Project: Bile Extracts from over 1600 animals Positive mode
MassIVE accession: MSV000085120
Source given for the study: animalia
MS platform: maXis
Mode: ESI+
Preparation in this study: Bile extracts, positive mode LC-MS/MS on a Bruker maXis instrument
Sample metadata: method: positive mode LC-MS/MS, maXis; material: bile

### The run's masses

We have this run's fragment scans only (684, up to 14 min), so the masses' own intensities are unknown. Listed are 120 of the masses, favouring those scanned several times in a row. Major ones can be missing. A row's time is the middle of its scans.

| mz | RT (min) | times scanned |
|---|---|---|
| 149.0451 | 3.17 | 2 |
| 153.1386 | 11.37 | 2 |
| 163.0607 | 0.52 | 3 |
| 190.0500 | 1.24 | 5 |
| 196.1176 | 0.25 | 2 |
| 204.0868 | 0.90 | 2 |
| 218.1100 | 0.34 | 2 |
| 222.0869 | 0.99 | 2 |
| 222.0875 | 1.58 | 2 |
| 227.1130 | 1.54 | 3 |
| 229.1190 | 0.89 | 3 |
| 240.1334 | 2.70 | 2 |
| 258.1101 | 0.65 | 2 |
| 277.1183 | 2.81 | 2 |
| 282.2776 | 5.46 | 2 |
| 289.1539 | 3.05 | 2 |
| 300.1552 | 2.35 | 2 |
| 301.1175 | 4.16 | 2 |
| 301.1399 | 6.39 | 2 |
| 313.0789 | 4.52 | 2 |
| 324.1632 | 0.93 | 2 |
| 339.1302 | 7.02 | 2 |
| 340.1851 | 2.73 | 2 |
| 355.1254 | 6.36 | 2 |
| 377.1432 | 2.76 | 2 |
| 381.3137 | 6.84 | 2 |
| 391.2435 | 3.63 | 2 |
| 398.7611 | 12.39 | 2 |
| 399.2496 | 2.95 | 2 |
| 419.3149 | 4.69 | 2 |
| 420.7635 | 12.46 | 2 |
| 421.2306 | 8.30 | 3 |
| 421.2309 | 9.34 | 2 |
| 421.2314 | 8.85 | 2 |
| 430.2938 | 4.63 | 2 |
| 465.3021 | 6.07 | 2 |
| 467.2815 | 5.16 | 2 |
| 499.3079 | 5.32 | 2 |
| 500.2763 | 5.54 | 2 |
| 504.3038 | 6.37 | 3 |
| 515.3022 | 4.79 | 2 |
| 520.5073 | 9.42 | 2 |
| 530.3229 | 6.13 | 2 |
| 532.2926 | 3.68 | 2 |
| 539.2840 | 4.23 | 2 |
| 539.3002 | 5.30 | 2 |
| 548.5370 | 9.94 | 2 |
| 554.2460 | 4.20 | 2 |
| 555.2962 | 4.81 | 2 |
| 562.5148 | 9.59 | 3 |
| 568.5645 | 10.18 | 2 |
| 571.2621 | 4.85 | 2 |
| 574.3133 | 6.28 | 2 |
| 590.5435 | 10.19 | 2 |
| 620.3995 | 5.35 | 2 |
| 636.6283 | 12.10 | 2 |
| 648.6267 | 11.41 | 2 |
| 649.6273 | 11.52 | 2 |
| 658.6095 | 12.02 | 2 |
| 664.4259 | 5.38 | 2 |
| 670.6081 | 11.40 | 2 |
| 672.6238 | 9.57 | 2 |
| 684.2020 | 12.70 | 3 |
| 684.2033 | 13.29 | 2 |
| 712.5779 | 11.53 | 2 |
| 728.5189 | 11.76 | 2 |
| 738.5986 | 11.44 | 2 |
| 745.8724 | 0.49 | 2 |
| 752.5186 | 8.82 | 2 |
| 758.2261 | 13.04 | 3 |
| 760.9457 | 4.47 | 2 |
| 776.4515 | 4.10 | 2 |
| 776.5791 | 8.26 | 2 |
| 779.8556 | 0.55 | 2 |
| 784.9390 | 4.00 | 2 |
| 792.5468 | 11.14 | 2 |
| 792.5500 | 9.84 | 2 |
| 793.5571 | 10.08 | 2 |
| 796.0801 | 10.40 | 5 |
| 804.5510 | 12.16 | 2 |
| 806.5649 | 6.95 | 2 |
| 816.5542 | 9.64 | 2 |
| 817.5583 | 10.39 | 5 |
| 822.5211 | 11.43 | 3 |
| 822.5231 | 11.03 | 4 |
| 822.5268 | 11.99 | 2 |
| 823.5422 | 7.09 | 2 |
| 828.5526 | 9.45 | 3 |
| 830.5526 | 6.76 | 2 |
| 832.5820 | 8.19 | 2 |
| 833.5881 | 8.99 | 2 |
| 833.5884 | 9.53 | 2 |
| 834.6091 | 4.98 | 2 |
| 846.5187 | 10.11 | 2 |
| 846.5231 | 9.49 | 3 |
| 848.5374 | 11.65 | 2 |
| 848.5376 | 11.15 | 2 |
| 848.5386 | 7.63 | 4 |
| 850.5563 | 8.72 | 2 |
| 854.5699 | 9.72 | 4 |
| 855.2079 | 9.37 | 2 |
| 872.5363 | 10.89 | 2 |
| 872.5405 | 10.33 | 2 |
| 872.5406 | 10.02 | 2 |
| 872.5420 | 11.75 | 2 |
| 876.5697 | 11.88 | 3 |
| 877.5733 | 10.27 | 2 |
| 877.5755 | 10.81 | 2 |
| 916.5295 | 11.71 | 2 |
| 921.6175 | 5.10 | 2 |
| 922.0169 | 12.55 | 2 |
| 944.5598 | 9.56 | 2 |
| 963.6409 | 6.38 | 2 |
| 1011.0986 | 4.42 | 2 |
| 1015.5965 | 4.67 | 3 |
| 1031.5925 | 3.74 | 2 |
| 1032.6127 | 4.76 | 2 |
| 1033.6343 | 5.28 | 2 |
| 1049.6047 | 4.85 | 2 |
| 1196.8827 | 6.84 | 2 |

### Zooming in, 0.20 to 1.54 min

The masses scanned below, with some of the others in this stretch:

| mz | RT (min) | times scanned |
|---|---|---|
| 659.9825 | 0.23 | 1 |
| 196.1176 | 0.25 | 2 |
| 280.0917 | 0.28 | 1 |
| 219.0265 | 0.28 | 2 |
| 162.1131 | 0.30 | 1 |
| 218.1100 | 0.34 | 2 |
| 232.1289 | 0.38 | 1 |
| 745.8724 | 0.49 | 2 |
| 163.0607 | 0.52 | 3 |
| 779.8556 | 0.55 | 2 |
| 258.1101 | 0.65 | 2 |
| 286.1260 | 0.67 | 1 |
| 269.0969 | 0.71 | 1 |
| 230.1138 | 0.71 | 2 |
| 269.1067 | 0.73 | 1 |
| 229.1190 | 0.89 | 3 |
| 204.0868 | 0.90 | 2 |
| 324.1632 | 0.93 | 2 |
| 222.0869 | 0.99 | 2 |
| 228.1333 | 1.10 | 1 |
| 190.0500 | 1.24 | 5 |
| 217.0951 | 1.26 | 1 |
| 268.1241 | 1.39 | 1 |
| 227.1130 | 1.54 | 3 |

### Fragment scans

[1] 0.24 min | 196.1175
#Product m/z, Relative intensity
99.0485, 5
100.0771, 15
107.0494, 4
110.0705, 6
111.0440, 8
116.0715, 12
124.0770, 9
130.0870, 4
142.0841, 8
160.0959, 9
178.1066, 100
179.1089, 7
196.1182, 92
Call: C7H18NO5+; most likely C7H17NO5 as [M+H]+. No structure assigned. Confidence 0.91.
Candidates for C7H17NO5 [M+H]+, with the chance of each:
  meglumine, CNCC(O)C(O)C(O)C(O)CO, p=34%
  none of these, p=66%
Peak formulas, by exact mass:
  m/z 100.0771 C5H10NO+
  m/z 107.0494 C7H7O+
  m/z 111.0440 C6H7O2+
  m/z 116.0715 C5H10NO2+
  m/z 124.0770 C7H10NO+
  m/z 130.0870 C6H12NO2+
  m/z 160.0959 C7H14NO3+ loss of 2 H2O
  m/z 178.1066 C7H16NO4+ loss of H2O
  m/z 196.1182 precursor

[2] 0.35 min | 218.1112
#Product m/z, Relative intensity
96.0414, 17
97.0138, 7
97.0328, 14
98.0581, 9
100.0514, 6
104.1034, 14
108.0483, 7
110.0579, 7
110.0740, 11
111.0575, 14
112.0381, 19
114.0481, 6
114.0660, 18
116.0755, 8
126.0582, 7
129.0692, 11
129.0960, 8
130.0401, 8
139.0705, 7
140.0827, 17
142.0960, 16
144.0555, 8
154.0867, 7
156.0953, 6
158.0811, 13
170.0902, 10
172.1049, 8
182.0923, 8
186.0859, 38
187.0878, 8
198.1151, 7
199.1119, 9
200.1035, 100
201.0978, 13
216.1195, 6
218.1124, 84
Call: Neutral losses: CH4O to 186.0859. Tentative formulas, best first: C8H16N3O4+ 0.70. The first would be C8H15N3O4 as [M+H]+. Assuming C8H16N3O4+: fragment formulas: 200.1035 C8H14N3O3+, 186.0859 C7H12N3O3+, 182.0923 C8H12N3O2+, 158.0811 C7H12NO3+, 142.0960 C6H12N3O+, 140.0827 C6H10N3O+, 139.0705 C3H11N2O4+, 130.0401 C7H4N3+, 114.0660 C4H8N3O+, 112.0381 C5H6NO2+, 100.0514 C3H6N3O+.

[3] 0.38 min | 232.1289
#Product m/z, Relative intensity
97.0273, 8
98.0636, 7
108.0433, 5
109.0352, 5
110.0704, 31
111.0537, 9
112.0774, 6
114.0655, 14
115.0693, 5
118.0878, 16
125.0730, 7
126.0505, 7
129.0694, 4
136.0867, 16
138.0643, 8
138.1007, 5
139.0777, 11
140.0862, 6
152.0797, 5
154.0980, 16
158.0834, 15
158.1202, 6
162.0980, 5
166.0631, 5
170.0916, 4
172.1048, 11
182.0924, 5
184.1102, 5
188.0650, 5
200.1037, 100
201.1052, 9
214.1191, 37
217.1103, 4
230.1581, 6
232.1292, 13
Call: Best ion formula, uncertain: C9H18N3O4+. Confidence 0.52.
Peak formulas, by exact mass:
  m/z 97.0273 C5H5O2+
  m/z 108.0433 C6H6NO+
  m/z 110.0704 C5H8N3+
  m/z 111.0537 C5H7N2O+
  m/z 114.0655 C4H8N3O+
  m/z 118.0878 C5H12NO2+
  m/z 136.0867 C7H10N3+
  m/z 138.0643 C6H8N3O+
  m/z 138.1007 C7H12N3+ loss of C2H6O4
  m/z 154.0980 C7H12N3O+ loss of C2H6O3
  m/z 170.0916 C7H12N3O2+ loss of C2H6O2
  m/z 182.0924 C8H12N3O2+
  m/z 188.0650 C6H10N3O4+ loss of C3H8
  m/z 200.1037 C8H14N3O3+ loss of CH4O
  m/z 214.1191 C9H16N3O3+ loss of H2O
  m/z 232.1292 precursor

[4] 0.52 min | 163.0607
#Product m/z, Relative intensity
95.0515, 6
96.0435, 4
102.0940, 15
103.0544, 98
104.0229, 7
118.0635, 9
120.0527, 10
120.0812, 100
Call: Best ion formula, uncertain: C7H7N4O+. Another ion of the same compound would help confirm this. Much of the strong signal is not assigned to this ion.

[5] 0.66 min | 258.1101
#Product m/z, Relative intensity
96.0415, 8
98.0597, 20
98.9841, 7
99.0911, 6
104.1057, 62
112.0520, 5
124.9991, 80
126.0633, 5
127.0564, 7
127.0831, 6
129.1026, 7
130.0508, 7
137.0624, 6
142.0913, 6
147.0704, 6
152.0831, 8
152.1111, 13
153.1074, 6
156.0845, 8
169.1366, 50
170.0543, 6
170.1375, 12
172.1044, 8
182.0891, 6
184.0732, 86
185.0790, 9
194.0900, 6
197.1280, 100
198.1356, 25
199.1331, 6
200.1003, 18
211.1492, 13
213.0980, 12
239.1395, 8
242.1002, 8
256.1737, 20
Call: Ion formula C8H21NO6P+; adduct and structure open.

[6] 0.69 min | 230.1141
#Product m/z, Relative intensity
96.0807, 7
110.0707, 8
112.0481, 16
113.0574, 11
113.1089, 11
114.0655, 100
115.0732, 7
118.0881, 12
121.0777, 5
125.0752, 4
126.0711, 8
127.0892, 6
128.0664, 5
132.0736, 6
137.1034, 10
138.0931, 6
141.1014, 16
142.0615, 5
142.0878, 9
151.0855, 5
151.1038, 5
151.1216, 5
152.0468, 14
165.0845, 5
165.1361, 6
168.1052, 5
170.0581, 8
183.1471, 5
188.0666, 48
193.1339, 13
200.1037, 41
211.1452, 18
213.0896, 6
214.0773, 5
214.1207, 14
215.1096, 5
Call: Neutral losses: CH2O to 200.1037, C3H6 to 188.0666. Small ions: 142.0878 C7H12NO2+, 113.1089 C6H13N2+.

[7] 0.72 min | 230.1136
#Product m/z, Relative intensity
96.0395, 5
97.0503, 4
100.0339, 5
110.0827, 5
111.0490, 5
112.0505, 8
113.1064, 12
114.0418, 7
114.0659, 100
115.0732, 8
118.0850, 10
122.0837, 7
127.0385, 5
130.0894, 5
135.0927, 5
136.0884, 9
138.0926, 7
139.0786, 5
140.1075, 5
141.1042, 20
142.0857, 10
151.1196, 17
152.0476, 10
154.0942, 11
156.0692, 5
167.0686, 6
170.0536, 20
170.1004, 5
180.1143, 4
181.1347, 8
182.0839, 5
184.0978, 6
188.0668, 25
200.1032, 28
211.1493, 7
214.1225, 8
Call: Neutral losses: CH2O to 200.1032, C3H6 to 188.0668. Small ions: 118.0850 C5H12NO2+, 113.1064 C6H13N2+. Tentative formulas, best first: C9H16N3O4+ 0.19.

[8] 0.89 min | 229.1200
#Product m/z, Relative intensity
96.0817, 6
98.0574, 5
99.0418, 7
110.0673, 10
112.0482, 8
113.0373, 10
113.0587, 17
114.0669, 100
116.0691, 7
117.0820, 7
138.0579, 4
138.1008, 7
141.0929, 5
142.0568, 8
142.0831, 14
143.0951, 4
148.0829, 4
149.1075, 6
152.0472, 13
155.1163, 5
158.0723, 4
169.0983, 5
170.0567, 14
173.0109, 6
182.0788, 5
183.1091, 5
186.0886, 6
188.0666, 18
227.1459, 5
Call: Small ions: 96.0817 C6H10N+. Tentative formulas, best first: C10H17N2O4+ 0.09.

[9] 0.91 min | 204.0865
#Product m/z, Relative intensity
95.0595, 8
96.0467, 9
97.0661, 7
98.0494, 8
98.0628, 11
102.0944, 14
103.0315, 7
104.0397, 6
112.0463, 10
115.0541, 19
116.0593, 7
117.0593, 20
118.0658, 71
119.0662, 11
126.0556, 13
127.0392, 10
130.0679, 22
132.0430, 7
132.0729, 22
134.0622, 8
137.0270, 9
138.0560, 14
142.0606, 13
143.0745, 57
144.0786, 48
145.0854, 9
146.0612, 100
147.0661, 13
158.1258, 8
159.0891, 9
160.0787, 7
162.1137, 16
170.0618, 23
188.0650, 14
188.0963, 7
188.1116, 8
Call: Best ion formula, uncertain: C8H14NO5+. The call may need more than this one scan. Much of the strong signal is not assigned to this ion.

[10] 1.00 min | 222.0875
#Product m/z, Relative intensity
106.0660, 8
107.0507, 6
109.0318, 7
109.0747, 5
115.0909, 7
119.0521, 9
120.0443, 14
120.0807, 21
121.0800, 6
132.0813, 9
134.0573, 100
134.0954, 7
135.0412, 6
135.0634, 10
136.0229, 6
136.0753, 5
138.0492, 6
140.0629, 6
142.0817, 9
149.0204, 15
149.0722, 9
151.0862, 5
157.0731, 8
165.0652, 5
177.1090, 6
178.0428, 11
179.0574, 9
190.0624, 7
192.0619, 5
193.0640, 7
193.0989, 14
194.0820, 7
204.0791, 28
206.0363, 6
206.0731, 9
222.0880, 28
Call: Tentative formulas, best first: C10H12N3O3+ 0.56; C8H17NO4P+ 0.41. The first would be C10H11N3O3 as [M+H]+. Assuming C10H12N3O3+: assigned product ions: 190.0624 C9H8N3O2+, 165.0652 C8H9N2O2+, 151.0862 C8H11N2O+, 149.0722 C8H9N2O+, 136.0753 C8H10NO+, 134.0954 C9H12N+, 134.0573 C3H8N3O3+, 132.0813 C9H10N+, 120.0807 C8H10N+, 120.0443 C7H6NO+, 109.0747 C6H9N2+, 107.0507 C7H7O+, 106.0660 C7H8N+.

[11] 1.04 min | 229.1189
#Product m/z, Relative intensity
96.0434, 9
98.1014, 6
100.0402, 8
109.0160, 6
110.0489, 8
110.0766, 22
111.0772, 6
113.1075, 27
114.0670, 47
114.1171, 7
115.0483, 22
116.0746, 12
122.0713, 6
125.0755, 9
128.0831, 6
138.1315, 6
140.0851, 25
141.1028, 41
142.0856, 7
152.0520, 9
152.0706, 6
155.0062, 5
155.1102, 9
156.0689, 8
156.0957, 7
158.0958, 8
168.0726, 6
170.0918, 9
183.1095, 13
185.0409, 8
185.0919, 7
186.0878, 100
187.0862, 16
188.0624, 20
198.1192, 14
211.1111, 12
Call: Small ions: 115.0483 C4H7N2O2+, 113.1075 C6H13N2+, 100.0402 C4H6NO2+. Tentative formulas, best first: C10H17N2O4+ 0.50.

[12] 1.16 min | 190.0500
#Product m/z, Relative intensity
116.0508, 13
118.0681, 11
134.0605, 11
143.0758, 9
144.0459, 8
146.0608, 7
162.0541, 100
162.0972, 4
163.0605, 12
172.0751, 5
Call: [M+H]+ of C10H7NO3, probably Kynurenic acid, O=C(O)c1cc(=O)c2ccccc2[nH]1. Confidence 0.77.
Candidates for C10H7NO3 [M+H]+, with the chance of each:
  Kynurenic acid, O=C(O)c1cc(=O)c2ccccc2[nH]1, p=77%
  8-hydroxy-2-quinolinecarboxylic acid, O=C(O)c1ccc2cccc(O)c2n1, p=5%
  none of these, p=18%
Peak formulas, by exact mass:
  m/z 116.0508 C8H6N+ loss of C2H2O3
  m/z 134.0605 C8H8NO+ loss of C2O2
  m/z 144.0459 C9H6NO+ loss of CH2O2
  m/z 146.0608 C9H8NO+ loss of CO2
  m/z 162.0541 C9H8NO2+ loss of CO

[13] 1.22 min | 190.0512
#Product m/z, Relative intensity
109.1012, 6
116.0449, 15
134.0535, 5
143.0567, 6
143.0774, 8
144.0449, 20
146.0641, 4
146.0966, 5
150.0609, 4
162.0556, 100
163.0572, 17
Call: Ion formula C7H12NO3S+; adduct and structure open. A better scan would help confirm this.

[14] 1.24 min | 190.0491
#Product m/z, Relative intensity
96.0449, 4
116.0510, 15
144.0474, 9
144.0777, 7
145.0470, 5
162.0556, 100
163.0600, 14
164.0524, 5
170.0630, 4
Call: C10H8NO3+; most likely C10H7NO3 as [M+H]+. No structure assigned. A better scan would help confirm this. Confidence 0.75.
Candidates for C10H7NO3 [M+H]+, with the chance of each:
  Kynurenic acid, O=C(O)c1cc(=O)c2ccccc2[nH]1, p=11%
  8-hydroxy-2-quinolinecarboxylic acid, O=C(O)c1ccc2cccc(O)c2n1, p=4%
  none of these, p=85%
Peak formulas, by exact mass:
  m/z 116.0510 C8H6N+ loss of C2H2O3
  m/z 162.0556 C9H8NO2+ loss of CO

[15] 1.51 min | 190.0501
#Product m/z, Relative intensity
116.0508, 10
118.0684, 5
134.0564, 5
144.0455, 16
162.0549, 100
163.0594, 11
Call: C10H8NO3+; most likely C10H7NO3 as [M+H]+. No structure assigned. A better scan would help confirm this. Confidence 0.91.
Candidates for C10H7NO3 [M+H]+, with the chance of each:
  Kynurenic acid, O=C(O)c1cc(=O)c2ccccc2[nH]1, p=25%
  8-hydroxy-2-quinolinecarboxylic acid, O=C(O)c1ccc2cccc(O)c2n1, p=7%
  none of these, p=68%
Peak formulas, by exact mass:
  m/z 116.0508 C8H6N+ loss of C2H2O3
  m/z 144.0455 C9H6NO+ loss of CH2O2
  m/z 162.0549 C9H8NO2+ loss of CO

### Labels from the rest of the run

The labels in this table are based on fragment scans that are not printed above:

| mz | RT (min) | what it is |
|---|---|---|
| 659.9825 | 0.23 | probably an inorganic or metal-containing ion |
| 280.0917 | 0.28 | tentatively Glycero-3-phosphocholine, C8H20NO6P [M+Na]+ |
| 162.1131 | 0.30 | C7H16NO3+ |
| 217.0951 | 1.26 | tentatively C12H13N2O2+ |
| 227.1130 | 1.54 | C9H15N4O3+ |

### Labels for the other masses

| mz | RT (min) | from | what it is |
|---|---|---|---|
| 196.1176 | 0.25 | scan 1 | probably C7H17NO5 [M+H]+ |
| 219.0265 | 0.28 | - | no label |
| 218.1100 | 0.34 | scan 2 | no label |
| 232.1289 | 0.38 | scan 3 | tentatively C9H18N3O4+ |
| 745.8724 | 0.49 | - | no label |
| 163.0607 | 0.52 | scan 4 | tentatively C7H7N4O+ (the spectrum may be mixed) |
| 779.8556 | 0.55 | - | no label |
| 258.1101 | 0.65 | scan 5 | probably C8H21NO6P+ |
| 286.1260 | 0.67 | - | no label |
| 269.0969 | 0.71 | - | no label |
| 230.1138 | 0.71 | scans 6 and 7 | no label |
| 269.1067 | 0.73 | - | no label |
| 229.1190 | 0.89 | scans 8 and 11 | no label |
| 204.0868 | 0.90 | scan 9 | tentatively C8H14NO5+ (the spectrum may be mixed) |
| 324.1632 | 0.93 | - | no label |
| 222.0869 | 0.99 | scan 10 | no label |
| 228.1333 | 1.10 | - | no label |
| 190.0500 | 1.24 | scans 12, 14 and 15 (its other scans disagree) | likely Kynurenic acid, C10H7NO3 [M+H]+ |
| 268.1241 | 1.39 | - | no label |